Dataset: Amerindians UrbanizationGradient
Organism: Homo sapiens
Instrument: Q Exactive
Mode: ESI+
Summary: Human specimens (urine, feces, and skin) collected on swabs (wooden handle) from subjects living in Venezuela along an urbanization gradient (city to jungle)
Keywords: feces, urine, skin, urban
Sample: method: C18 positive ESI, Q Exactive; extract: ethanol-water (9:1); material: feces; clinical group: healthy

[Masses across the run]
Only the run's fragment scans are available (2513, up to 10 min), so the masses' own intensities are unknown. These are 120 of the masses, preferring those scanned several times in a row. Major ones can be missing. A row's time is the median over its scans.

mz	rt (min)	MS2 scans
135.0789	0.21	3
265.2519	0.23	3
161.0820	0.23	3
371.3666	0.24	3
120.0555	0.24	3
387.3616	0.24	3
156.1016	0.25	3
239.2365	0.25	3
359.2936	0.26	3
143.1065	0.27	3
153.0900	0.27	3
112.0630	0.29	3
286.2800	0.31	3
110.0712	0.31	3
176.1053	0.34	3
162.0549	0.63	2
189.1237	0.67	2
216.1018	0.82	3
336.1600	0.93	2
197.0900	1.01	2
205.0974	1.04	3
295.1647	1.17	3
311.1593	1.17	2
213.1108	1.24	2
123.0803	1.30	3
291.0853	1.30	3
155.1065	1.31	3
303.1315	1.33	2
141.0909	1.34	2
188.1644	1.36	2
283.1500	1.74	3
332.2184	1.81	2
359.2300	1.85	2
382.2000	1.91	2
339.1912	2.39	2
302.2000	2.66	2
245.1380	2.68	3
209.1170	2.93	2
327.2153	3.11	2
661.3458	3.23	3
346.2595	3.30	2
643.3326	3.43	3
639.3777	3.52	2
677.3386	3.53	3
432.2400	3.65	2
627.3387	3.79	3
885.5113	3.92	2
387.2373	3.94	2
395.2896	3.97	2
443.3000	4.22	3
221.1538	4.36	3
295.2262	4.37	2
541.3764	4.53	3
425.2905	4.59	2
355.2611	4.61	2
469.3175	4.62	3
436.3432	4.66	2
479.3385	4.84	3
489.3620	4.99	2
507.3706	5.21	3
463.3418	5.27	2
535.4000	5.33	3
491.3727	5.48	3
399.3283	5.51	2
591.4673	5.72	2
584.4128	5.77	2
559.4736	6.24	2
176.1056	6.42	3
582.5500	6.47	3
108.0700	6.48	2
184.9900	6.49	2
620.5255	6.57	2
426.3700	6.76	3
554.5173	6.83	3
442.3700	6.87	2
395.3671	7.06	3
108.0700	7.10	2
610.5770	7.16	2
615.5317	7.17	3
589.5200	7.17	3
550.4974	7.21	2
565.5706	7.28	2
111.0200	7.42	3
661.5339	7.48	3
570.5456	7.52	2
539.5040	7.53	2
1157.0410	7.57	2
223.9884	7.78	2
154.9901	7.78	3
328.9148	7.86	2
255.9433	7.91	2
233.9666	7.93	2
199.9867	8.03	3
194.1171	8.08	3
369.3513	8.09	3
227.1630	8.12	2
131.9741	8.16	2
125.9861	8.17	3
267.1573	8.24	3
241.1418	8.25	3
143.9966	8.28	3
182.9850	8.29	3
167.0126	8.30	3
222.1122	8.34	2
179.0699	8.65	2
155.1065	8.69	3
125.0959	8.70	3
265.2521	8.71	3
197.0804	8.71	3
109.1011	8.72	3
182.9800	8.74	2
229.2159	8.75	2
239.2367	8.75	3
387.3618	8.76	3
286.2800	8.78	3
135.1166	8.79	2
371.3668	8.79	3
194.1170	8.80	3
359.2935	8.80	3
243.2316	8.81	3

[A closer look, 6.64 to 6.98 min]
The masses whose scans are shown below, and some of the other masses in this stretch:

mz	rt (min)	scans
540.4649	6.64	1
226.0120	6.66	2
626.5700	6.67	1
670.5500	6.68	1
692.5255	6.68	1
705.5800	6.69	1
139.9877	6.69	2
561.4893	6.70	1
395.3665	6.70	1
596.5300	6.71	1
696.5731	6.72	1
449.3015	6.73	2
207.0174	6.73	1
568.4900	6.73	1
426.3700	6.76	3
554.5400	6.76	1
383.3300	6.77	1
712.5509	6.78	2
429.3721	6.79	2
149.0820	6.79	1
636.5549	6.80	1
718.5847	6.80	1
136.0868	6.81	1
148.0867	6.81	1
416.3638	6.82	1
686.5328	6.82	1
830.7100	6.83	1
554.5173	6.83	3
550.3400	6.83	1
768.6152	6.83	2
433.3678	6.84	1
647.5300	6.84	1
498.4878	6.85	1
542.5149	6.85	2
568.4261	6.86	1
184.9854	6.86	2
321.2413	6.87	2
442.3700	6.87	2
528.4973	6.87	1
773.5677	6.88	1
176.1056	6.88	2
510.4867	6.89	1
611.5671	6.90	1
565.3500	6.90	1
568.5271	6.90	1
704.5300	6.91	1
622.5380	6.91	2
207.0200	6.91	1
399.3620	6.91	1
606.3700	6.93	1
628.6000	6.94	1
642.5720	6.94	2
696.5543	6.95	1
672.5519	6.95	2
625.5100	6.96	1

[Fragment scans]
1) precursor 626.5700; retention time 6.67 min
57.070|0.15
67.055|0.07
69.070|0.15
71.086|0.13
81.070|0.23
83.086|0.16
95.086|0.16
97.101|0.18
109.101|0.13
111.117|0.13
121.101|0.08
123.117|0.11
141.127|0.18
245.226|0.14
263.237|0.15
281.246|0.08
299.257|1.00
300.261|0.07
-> Tentative composition C38H76NO5+.
Fragment ions:
- 299.257: C18H35O3+
- 281.246: C18H33O2+
- 263.237: C18H31O+
- 245.226: C18H29+
- 141.127: C9H17O+
- 123.117: C9H15+
- 111.117: C8H15+
- 109.101: C8H13+
- 97.101: C7H13+
- 95.086: C7H11+
- 83.086: C6H11+
- 81.070: C6H9+
- 71.086: C5H11+
- 69.070: C5H9+
- 67.055: C5H7+
- 57.070: C4H9+

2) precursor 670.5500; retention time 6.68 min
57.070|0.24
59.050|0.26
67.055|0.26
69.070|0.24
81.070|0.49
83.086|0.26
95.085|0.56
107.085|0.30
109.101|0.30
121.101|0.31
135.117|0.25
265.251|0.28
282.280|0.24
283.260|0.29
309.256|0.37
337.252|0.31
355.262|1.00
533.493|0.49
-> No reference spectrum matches. No confident formula. By mass alone: 109.101 C8H13+, 107.085 C8H11+, 95.085 C7H11+, 83.086 C6H11+, 81.070 C6H9+, 69.070 C5H9+, 67.055 C5H7+, 59.050 C3H7O+, 57.070 C4H9+.

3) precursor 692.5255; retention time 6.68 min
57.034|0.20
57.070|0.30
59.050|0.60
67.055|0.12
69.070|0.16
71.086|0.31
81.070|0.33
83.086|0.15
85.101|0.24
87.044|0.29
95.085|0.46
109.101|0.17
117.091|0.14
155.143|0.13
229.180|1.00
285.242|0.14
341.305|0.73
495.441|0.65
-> Tentative composition C42H71NNaO5+. This ion alone may not settle the call. Estimated probability 0.72.
Fragment ions:
- 341.305: C21H41O3+
- 285.242: C17H33O3+
- 229.180: C13H25O3+
- 155.143: C10H19O+
- 117.091: C6H13O2+
- 109.101: C8H13+
- 95.085: C7H11+
- 87.044: C4H7O2+
- 85.101: C6H13+
- 83.086: C6H11+
- 81.070: C6H9+
- 71.086: C5H11+
- 69.070: C5H9+
- 67.055: C5H7+
- 59.050: C3H7O+
- 57.070: C4H9+
- 57.034: C3H5O+

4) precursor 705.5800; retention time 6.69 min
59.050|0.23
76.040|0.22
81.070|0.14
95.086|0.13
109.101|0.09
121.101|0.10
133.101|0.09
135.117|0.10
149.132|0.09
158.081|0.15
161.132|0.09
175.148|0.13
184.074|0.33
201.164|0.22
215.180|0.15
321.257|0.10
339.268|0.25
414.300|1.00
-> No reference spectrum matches. No confident formula. By mass alone: 161.132 C12H17+, 149.132 C11H17+, 109.101 C8H13+, 95.086 C7H11+, 81.070 C6H9+, 76.040 C2H6NO2+, 59.050 C3H7O+.

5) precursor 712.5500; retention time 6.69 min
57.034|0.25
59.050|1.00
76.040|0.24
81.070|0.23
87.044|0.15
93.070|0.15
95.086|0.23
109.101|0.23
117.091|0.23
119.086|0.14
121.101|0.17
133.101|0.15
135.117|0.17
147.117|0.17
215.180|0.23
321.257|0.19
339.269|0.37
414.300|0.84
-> Tentatively CCCCCC=CCC=CCCCCCCCC(=O)OC1CCC2(C)C(CCC3C2CC(O)C2(C)C(C(C)CCC(=O)NCC(=O)O)CCC32)C1 or a related isomer (C44H73NO6, [M+H]+). Estimated probability 0.57. Class: Steroids and steroid derivatives.
Fragment ions:
- 414.300: C26H40NO3+
- 339.269: C24H35O+
- 321.257: C24H33+
- 215.180: C16H23+
- 147.117: C11H15+
- 119.086: C9H11+
- 117.091: C6H13O2+
- 109.101: C8H13+
- 95.086: C7H11+
- 93.070: C7H9+
- 87.044: C4H7O2+
- 81.070: C6H9+
- 76.040: C2H6NO2+
- 59.050: C3H7O+
- 57.034: C3H5O+

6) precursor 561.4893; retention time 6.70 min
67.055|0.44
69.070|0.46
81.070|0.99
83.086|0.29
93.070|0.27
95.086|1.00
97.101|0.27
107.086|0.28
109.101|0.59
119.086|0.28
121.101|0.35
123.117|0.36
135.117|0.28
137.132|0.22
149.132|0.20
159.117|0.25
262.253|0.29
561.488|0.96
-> Composition C36H65O4+; not identified further. Estimated probability 1.00.
Fragment ions:
- 561.488: precursor
- 159.117: C12H15+
- 149.132: C11H17+
- 137.132: C10H17+
- 123.117: C9H15+
- 119.086: C9H11+
- 109.101: C8H13+
- 107.086: C8H11+
- 97.101: C7H13+
- 95.086: C7H11+
- 93.070: C7H9+
- 83.086: C6H11+
- 81.070: C6H9+
- 69.070: C5H9+
- 67.055: C5H7+

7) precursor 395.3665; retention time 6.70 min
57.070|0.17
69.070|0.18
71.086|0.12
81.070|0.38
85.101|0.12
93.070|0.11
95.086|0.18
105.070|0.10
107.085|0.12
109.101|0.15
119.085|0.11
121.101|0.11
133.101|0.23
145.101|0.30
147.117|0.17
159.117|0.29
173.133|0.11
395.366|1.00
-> C29H47+; most likely C29H50O2 as [M+H-2H2O]+. No structure assigned. Estimated probability 0.86.
Fragment ions:
- 395.366: precursor
- 173.133: C13H17+
- 159.117: C12H15+
- 147.117: C11H15+
- 145.101: C11H13+
- 119.085: C9H11+
- 109.101: C8H13+
- 107.085: C8H11+
- 105.070: C8H9+
- 95.086: C7H11+
- 93.070: C7H9+
- 85.101: C6H13+
- 81.070: C6H9+
- 71.086: C5H11+
- 69.070: C5H9+
- 57.070: C4H9+

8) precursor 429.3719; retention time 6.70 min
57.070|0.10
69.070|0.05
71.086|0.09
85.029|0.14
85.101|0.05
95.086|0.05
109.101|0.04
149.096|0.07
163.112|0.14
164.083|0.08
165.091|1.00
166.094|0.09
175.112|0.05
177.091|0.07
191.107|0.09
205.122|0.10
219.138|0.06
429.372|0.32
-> Composition C29H49O2+; not identified further. Estimated probability 0.99.
Fragment ions:
- 429.372: precursor
- 219.138: C14H19O2+
- 205.122: C13H17O2+
- 191.107: C12H15O2+
- 177.091: C11H13O2+
- 175.112: C12H15O+
- 165.091: C10H13O2+
- 163.112: C11H15O+
- 149.096: C10H13O+
- 109.101: C8H13+
- 95.086: C7H11+
- 85.101: C6H13+
- 85.029: C4H5O2+
- 71.086: C5H11+
- 69.070: C5H9+
- 57.070: C4H9+

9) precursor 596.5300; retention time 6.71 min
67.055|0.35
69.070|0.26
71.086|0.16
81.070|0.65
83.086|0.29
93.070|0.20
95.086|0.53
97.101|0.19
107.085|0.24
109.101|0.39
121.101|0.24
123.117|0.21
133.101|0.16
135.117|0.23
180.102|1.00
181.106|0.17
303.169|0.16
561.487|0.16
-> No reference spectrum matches. No confident formula. By mass alone: 123.117 C9H15+, 109.101 C8H13+, 107.085 C8H11+, 97.101 C7H13+, 95.086 C7H11+, 93.070 C7H9+, 83.086 C6H11+, 81.070 C6H9+, 71.086 C5H11+, 69.070 C5H9+, 67.055 C5H7+.

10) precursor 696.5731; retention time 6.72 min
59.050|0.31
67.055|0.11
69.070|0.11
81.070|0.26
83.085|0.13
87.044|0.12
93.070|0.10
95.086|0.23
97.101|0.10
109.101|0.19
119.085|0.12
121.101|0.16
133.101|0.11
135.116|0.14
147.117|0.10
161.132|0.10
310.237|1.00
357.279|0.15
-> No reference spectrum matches. Tentative formulas, best first: C41H78NO7+ 0.19. By mass alone: 161.132 C12H17+, 147.117 C11H15+, 119.085 C9H11+, 109.101 C8H13+, 97.101 C7H13+, 95.086 C7H11+, 93.070 C7H9+, 87.044 C4H7O2+, 83.085 C6H11+, 81.070 C6H9+, 69.070 C5H9+, 67.055 C5H7+, 59.050 C3H7O+.

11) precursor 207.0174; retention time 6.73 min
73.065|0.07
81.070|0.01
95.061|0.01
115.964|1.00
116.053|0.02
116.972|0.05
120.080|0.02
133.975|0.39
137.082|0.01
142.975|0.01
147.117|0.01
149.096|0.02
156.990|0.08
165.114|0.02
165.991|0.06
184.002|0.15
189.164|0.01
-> Reads as inorganic or metal-containing ion. Estimated probability 0.80.

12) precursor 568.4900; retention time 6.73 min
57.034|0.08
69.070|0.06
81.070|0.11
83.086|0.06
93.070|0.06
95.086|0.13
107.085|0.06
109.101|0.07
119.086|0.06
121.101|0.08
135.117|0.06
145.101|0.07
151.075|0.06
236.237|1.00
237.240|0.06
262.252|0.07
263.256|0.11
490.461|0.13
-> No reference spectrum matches. Tentative formulas, best first: C34H66NO5+ 0.26. By mass alone: 145.101 C11H13+, 119.086 C9H11+, 109.101 C8H13+, 107.085 C8H11+, 95.086 C7H11+, 93.070 C7H9+, 83.086 C6H11+, 81.070 C6H9+, 69.070 C5H9+, 57.034 C3H5O+.

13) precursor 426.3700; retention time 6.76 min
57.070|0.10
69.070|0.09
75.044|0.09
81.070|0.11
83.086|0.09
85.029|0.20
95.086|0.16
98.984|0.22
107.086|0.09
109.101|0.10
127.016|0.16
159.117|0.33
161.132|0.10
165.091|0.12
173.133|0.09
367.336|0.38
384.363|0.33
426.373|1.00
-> Tentative composition C29H48NO+. Estimated probability 0.76. Class: Steroids and steroid derivatives.
Candidates, with the chance of each:
- CC(=O)NC1CCC2(C)C(=CC=C3C2CCC2(C)C3CCC2C(C)CCCC(C)C)C1 as [M+H]+, p=0.07
- CC(=O)NC1CC2C3CCC(C(C)CCCC(C)C)C3(C)CCC2C2(C)CCC(O)CC12O as [M+H-2H2O]+, p=0.04
- other, p=0.89
Fragment ions:
- 426.373: precursor
- 384.363: C27H46N+
- 367.336: C27H43+
- 173.133: C13H17+
- 161.132: C12H17+
- 159.117: C12H15+
- 109.101: C8H13+
- 107.086: C8H11+
- 95.086: C7H11+
- 83.086: C6H11+
- 81.070: C6H9+
- 69.070: C5H9+
- 57.070: C4H9+

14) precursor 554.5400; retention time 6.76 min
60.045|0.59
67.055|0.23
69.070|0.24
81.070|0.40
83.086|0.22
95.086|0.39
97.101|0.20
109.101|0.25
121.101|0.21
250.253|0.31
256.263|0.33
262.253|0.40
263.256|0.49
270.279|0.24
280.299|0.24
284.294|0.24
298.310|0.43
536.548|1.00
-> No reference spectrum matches. No confident formula. By mass alone: 109.101 C8H13+, 97.101 C7H13+, 95.086 C7H11+, 83.086 C6H11+, 81.070 C6H9+, 69.070 C5H9+, 67.055 C5H7+, 60.045 C2H6NO+.

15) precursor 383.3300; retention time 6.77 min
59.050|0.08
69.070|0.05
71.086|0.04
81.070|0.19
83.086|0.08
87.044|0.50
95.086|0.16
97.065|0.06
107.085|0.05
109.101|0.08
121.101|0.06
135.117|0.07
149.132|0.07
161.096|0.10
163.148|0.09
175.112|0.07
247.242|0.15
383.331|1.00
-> Composition C27H43O+; not identified further. Estimated probability 0.94.
Fragment ions:
- 383.331: precursor
- 247.242: C18H31+
- 175.112: C12H15O+
- 163.148: C12H19+
- 161.096: C11H13O+
- 149.132: C11H17+
- 109.101: C8H13+
- 107.085: C8H11+
- 97.065: C6H9O+
- 95.086: C7H11+
- 83.086: C6H11+
- 81.070: C6H9+
- 71.086: C5H11+
- 69.070: C5H9+
- 59.050: C3H7O+

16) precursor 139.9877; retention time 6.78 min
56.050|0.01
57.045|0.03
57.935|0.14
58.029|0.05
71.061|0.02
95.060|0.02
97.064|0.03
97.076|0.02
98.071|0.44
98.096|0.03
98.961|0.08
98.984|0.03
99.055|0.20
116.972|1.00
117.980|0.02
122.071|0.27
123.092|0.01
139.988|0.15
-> Reads as inorganic or metal-containing ion. A better scan would help confirm this. Estimated probability 0.78.

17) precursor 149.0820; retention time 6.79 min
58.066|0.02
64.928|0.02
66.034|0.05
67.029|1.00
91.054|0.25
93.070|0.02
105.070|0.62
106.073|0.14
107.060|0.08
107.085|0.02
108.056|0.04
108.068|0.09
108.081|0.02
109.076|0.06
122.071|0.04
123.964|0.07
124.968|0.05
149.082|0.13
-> Composition C7H9N4+; not identified further.

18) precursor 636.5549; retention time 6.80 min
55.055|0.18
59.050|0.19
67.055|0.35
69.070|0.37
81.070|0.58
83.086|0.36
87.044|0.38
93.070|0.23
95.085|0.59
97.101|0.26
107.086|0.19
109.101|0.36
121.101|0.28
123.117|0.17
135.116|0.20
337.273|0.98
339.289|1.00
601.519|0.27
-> Lipid: DG 18:1_18:2 (C39H70O5, [M+NH4]+).
Fragment ions:
- 601.519: C39H69O4+
- 339.289: C21H39O3+
- 337.273: C21H37O3+
- 123.117: C9H15+
- 109.101: C8H13+
- 107.086: C8H11+
- 97.101: C7H13+
- 95.085: C7H11+
- 93.070: C7H9+
- 87.044: C4H7O2+
- 83.086: C6H11+
- 81.070: C6H9+
- 69.070: C5H9+
- 67.055: C5H7+
- 59.050: C3H7O+
- 55.055: C4H7+

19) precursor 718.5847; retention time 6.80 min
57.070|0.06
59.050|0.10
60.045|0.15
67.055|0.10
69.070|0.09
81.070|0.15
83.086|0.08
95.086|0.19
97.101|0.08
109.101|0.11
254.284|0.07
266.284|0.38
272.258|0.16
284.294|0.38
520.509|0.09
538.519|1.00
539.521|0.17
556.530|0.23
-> A weak lead: HexCer 34:0;O3, C40H79NO9, [M+H]+. Estimated probability 0.52.
Fragment ions:
- 556.530: C34H70NO4+
- 538.519: C34H68NO3+
- 520.509: C34H66NO2+
- 284.294: C18H38NO+
- 272.258: C16H34NO2+
- 266.284: C18H36N+
- 254.284: C17H36N+
- 109.101: C8H13+
- 97.101: C7H13+
- 95.086: C7H11+
- 83.086: C6H11+
- 81.070: C6H9+
- 69.070: C5H9+
- 67.055: C5H7+
- 60.045: C2H6NO+
- 59.050: C3H7O+
- 57.070: C4H9+

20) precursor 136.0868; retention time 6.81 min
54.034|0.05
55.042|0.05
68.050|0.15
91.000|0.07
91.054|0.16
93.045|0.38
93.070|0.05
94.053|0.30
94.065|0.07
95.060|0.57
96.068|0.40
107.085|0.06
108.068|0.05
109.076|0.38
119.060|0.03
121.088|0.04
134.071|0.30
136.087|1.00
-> Composition C7H10N3+; not identified further. Estimated probability 1.00.
Fragment ions:
- 136.087: precursor
- 119.060: C7H7N2+
- 109.076: C6H9N2+
- 95.060: C5H7N2+
- 94.065: C6H8N+
- 94.053: C5H6N2+•
- 93.045: C5H5N2+
- 68.050: C4H6N+
- 54.034: C3H4N+

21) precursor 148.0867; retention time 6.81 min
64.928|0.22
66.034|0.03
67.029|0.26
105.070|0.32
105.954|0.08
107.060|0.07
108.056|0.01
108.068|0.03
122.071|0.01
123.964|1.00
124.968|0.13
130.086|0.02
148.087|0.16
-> Tentative composition C8H10N3+. Some main peaks are unassigned, so the spectrum may be mixed.

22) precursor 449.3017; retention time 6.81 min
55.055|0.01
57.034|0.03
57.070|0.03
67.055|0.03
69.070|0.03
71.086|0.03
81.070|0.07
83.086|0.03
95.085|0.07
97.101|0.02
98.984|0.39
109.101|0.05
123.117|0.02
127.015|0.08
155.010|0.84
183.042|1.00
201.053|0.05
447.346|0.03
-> A weak lead: LPA O-20:2, C23H45O6P, [M+H]+. A better scan would help confirm this. Estimated probability 0.56.
Fragment ions:
- 201.053: C5H14O6P+
- 183.042: C5H12O5P+
- 155.010: C3H8O5P+
- 127.015: C2H8O4P+
- 109.101: C8H13+
- 98.984: H4O4P+
- 95.085: C7H11+
- 81.070: C6H9+

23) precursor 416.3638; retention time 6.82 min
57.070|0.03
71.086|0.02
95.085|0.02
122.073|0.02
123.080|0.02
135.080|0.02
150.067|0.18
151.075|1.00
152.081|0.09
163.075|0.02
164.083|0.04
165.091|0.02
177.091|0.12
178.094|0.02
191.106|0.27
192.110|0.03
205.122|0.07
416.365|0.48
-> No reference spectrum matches. Tentative formulas, best first: C26H46N3O+ 0.21.

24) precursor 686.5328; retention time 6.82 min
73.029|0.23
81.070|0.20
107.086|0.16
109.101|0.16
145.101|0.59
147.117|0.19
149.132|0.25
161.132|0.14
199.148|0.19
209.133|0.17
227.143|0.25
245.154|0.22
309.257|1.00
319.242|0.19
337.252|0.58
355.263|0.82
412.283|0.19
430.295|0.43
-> C42H72NO6+; most likely C42H71NO6 as [M+H]+. No structure assigned. Estimated probability 0.98.
Candidates for C42H71NO6 [M+H]+, with the chance of each:
- CCCCCCCCCCCCCCCC(=O)OC1CCC2(C)C(CCC3C2CC(=O)C2(C)C(C(C)CCC(=O)NCC(=O)O)CCC32)C1 (in silico), p=0.17
- other, p=0.83
Fragment ions:
- 430.295: C26H40NO4+
- 412.283: C26H38NO3+
- 355.263: C24H35O2+
- 337.252: C24H33O+
- 319.242: C24H31+
- 309.257: C23H33+
- 245.154: C16H21O2+
- 227.143: C16H19O+
- 209.133: C16H17+
- 199.148: C15H19+
- 161.132: C12H17+
- 149.132: C11H17+
- 147.117: C11H15+
- 145.101: C11H13+
- 109.101: C8H13+
- 107.086: C8H11+
- 81.070: C6H9+
- 73.029: C3H5O2+

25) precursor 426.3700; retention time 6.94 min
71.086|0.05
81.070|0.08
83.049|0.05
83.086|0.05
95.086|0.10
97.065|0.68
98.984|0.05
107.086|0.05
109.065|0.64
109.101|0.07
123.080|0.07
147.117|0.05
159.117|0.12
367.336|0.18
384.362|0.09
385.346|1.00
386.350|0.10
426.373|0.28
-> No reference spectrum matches. Tentative formulas, best first: C29H48NO+ 0.17. By mass alone: 159.117 C12H15+, 147.117 C11H15+, 109.101 C8H13+, 95.086 C7H11+, 83.086 C6H11+, 81.070 C6H9+, 71.086 C5H11+.

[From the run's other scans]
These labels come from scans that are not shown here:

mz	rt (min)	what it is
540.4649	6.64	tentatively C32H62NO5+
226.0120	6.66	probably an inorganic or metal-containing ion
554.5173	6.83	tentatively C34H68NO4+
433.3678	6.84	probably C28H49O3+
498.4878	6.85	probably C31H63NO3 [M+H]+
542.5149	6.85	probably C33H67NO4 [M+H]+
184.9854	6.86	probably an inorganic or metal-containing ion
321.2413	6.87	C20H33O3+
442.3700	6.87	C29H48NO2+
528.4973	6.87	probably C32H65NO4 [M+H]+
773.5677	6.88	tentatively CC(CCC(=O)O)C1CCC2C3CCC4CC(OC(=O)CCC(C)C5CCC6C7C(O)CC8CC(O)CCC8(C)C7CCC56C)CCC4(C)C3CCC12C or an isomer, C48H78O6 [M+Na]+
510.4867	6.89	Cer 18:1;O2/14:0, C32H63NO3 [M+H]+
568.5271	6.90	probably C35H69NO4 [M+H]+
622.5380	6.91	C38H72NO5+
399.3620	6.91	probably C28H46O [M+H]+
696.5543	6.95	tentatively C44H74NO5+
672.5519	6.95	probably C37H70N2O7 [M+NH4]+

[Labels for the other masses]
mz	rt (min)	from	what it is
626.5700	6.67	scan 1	tentatively C38H76NO5+
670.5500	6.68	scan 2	unknown
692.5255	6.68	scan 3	tentatively C42H71NNaO5+
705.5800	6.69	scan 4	unknown
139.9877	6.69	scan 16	probably an inorganic or metal-containing ion
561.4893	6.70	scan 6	C36H65O4+
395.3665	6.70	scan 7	probably C29H50O2 [M+H-2H2O]+
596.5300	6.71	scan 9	unknown
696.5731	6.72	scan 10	unknown
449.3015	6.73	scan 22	tentatively LPA O-20:2, C23H45O6P [M+H]+
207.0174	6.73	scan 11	probably an inorganic or metal-containing ion
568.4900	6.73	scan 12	unknown
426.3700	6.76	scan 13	tentatively C29H48NO+
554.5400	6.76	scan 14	unknown
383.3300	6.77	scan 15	C27H43O+
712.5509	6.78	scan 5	tentatively CCCCCC=CCC=CCCCCCCCC(=O)OC1CCC2(C)C(CCC3C2CC(O)C2(C)C(C(C)CCC(=O)NCC(=O)O)CCC32)C1 or an isomer, C44H73NO6 [M+H]+
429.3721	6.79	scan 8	C29H49O2+
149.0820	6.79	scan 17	probably C7H9N4+
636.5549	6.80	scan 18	DG 18:1_18:2, C39H70O5 [M+NH4]+
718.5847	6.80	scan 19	tentatively HexCer 34:0;O3, C40H79NO9 [M+H]+
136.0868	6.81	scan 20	C7H10N3+
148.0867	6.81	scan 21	tentatively C8H10N3+ (the spectrum may be mixed)
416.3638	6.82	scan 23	unknown
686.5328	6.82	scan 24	probably C42H71NO6 [M+H]+
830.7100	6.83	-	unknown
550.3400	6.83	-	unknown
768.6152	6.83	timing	probably [M+NH4]+ of the molecule that gives 773.5677 (C48H78O6)
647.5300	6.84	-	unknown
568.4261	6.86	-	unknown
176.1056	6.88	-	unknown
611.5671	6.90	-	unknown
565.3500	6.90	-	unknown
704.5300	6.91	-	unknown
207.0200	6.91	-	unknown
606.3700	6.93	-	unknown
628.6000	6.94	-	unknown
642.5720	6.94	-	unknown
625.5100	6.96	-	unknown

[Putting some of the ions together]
- At 6.88 min, 2 masses probably come from one molecule, tentatively CC(CCC(=O)O)C1CCC2C3CCC4CC(OC(=O)CCC(C)C5CCC6C7C(O)CC8CC(O)CCC8(C)C7CCC56C)CCC4(C)C3CCC12C or an isomer (C48H78O6): 773.5677 [M+Na]+ and 768.6152 [M+NH4]+.